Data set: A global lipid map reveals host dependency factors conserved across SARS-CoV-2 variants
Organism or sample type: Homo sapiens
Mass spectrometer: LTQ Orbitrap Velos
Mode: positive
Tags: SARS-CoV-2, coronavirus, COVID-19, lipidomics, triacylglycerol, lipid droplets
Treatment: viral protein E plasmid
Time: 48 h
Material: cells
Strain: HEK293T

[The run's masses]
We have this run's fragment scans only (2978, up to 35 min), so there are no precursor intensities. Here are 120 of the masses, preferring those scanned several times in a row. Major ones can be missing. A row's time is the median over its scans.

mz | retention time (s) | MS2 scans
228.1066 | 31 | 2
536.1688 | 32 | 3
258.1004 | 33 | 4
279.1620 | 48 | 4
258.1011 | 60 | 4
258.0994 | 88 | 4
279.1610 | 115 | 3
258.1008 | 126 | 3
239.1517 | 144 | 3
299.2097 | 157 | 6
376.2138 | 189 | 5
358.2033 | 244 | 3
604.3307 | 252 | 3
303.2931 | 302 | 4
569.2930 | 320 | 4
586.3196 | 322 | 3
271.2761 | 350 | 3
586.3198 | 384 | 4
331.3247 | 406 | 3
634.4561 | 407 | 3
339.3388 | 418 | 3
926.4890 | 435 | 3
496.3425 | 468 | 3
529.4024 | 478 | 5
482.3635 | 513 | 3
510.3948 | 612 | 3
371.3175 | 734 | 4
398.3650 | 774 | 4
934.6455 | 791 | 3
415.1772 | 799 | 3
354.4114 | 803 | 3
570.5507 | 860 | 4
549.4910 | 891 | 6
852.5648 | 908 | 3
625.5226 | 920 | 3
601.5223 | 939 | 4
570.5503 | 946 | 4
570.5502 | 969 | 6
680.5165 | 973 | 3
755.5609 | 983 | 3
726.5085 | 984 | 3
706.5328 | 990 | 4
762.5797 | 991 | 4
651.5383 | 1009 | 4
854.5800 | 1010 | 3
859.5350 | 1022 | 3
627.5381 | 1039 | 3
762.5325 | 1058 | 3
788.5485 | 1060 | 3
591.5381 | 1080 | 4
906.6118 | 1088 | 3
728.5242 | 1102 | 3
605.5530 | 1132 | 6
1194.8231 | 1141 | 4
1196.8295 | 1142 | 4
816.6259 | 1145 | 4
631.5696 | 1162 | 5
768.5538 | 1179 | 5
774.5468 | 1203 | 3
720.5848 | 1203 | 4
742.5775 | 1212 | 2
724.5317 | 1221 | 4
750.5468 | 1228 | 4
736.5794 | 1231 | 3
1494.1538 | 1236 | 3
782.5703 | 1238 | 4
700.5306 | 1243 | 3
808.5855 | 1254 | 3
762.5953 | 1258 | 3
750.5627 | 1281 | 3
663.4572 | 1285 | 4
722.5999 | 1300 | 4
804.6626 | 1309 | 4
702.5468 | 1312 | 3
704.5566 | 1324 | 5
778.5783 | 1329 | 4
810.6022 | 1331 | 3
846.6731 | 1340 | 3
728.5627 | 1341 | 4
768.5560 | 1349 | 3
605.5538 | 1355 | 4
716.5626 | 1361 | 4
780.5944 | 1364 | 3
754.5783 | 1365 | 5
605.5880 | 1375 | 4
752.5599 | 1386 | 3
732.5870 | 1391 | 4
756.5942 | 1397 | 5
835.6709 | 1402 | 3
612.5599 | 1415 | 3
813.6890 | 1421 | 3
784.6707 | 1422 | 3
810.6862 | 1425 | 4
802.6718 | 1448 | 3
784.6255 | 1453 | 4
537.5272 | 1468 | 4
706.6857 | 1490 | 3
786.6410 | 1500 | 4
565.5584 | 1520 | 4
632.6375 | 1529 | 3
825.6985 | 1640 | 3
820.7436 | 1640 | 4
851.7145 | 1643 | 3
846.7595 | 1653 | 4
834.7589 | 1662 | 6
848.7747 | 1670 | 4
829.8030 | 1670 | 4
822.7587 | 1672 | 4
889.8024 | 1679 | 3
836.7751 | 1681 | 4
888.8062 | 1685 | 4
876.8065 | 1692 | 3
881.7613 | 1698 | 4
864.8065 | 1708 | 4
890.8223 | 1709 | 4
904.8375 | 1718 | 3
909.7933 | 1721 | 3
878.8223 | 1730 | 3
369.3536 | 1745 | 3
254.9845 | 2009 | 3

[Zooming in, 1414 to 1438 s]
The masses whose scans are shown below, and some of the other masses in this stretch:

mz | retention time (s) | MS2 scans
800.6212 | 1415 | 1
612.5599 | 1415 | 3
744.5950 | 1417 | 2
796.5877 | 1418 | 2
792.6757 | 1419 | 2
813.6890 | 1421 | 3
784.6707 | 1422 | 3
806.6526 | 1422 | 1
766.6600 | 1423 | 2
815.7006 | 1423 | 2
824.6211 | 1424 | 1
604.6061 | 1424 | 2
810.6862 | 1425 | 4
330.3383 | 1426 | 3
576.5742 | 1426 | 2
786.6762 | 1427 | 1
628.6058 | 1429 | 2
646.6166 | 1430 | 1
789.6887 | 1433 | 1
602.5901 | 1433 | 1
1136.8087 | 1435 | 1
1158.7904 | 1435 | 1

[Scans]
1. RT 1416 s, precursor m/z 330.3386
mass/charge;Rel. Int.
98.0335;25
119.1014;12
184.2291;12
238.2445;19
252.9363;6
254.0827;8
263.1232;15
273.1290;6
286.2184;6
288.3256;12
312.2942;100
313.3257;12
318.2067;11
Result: Ion formula probably C20H44NO2+. Much of the strong signal is not assigned to this ion.

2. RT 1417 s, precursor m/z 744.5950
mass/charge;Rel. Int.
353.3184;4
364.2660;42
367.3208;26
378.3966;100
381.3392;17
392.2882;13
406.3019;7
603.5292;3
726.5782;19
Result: Ion formula probably C42H83NO7P+.

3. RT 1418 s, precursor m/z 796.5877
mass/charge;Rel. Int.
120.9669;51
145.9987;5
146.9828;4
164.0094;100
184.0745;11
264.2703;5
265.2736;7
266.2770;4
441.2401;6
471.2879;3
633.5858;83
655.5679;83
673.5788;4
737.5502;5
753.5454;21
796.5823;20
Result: Ion formula probably C43H84NNaO8P+. (p = 0.71). Class: Glycerophospholipids.
Annotated peaks: 796.5823 C43H84NNaO8P+ precursor; 753.5454 C41H79NaO8P+ (C2H5N lost); 655.5679 C41H76NaO4+; 633.5858 C41H77O4+; 441.2401 C21H39NaO6P+; 264.2703 C18H34N+; 164.0094 C2H8NNaO4P+; 145.9987 C2H6NNaO3P+

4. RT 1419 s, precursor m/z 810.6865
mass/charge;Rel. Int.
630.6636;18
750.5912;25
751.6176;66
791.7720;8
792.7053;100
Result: Ion formula probably C48H92NO8+. This scan alone may not settle the call. Much of the strong signal is not assigned to this ion.

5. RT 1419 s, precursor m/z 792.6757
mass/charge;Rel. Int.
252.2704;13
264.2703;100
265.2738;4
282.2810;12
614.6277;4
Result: Probably HexCer 42:2;O2, C48H91NO8, as [M+H-H2O]+. (p = 0.82).
Annotated peaks: 614.6277 C42H80NO+; 282.2810 C18H36NO+; 264.2703 C18H34N+; 252.2704 C17H34N+

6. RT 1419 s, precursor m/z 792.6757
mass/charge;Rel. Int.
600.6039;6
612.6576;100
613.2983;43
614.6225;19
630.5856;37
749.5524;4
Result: Ion formula C48H90NO7+; adduct and structure open. This scan alone may not settle the call.

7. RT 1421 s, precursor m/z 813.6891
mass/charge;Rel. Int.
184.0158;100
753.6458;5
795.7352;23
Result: Ion formula probably C47H94N2O6P+. This scan alone may not settle the call.

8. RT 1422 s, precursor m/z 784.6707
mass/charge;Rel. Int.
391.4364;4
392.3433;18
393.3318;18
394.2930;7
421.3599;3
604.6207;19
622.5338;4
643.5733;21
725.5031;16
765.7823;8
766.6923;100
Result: Ion formula probably C46H90NO8+. This scan alone may not settle the call. Much of the strong signal is not assigned to this ion.

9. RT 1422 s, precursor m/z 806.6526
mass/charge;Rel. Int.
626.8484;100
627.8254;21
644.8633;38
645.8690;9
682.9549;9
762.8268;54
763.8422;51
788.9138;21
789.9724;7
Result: Ion formula C46H89NNaO8+; adduct and structure open. Another ion of the same compound would help confirm this.

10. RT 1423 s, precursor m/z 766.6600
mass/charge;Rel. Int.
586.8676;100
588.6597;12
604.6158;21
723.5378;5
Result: Ion formula C46H88NO7+; adduct and structure open. This scan alone may not settle the call. Much of the strong signal is not assigned to this ion.

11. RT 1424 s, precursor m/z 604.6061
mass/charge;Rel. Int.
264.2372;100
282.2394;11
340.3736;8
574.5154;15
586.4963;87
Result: Ion formula C40H78NO2+; adduct and structure open. This scan alone may not settle the call. Much of the strong signal is not assigned to this ion.

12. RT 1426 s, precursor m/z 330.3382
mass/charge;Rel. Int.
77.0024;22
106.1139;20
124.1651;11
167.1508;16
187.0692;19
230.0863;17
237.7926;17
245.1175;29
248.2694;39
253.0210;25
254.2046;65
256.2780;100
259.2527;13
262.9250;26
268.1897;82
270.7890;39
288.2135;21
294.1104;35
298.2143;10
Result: Ion formula C20H44NO2+; adduct and structure open. Much of the strong signal is not assigned to this ion.

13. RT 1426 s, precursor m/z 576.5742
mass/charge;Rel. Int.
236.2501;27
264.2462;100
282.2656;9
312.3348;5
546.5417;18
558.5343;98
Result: Ion formula probably C38H74NO2+.

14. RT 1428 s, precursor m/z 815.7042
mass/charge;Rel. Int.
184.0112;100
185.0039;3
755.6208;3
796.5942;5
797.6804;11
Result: Ion formula probably C47H96N2O6P+.

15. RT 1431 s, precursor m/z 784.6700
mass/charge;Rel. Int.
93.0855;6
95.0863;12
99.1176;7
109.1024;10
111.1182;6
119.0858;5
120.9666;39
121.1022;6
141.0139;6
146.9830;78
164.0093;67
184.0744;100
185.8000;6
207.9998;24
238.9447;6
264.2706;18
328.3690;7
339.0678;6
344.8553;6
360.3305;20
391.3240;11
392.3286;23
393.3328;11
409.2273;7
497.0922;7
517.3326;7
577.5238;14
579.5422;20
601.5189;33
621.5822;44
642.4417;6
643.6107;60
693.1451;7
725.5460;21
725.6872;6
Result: By mass alone: 121.1022 C9H13+, 119.0858 C9H11+, 99.1176 C7H15+, 95.0863 C7H11+. No formula scored well. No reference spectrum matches.

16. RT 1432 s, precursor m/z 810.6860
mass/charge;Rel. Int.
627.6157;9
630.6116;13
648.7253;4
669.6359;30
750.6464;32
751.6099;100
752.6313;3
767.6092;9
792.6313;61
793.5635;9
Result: Ion formula probably C48H92NO8+.

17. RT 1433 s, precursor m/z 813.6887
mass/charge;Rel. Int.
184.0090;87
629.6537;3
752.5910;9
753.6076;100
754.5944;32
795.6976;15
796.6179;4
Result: Probably SM 42:2;O2, C47H93N2O6P, as [M+H]+. This scan alone may not settle the call. (p = 0.86).
Annotated peaks: 753.6076 C44H84NO6P+•

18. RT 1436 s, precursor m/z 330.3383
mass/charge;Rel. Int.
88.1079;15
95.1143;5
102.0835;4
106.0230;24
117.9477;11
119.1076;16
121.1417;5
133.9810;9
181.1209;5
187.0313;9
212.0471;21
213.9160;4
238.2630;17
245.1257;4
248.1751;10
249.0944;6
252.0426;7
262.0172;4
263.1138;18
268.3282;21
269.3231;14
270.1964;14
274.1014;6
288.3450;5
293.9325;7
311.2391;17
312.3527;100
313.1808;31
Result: Ion formula probably C20H44NO2+. Much of the strong signal is not assigned to this ion.

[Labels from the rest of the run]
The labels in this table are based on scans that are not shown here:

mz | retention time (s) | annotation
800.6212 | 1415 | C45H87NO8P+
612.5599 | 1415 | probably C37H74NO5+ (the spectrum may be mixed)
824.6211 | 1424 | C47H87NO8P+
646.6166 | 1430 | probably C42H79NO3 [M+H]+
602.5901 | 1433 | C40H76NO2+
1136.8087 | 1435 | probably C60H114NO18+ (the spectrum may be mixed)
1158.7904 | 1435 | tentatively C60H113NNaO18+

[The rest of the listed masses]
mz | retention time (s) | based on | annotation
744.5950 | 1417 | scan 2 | tentatively C42H83NO7P+
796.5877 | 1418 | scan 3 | tentatively C43H84NNaO8P+
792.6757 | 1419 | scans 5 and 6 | likely HexCer 42:2;O2, C48H91NO8 [M+H-H2O]+
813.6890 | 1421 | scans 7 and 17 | likely SM 42:2;O2, C47H93N2O6P [M+H]+
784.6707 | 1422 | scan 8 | tentatively C46H90NO8+ (the spectrum may be mixed)
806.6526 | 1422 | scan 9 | probably C46H89NNaO8+
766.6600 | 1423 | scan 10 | probably C46H88NO7+ (the spectrum may be mixed)
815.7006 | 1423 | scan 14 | tentatively C47H96N2O6P+
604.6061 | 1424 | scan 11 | probably C40H78NO2+ (the spectrum may be mixed)
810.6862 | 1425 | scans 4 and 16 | tentatively C48H92NO8+ (the spectrum may be mixed)
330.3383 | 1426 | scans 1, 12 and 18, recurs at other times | tentatively C20H44NO2+ (the spectrum may be mixed) (perhaps background, or a peak's tail)
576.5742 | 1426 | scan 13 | tentatively C38H74NO2+
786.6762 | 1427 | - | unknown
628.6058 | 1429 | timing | probably [M+H-H2O]+ of the molecule that gives 646.6166 (C42H79NO3)
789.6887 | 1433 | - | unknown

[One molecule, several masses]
- At 1430 s, 2 masses probably come from one molecule, C42H79NO3: 646.6166 [M+H]+ and 628.6058 [M+H-H2O]+.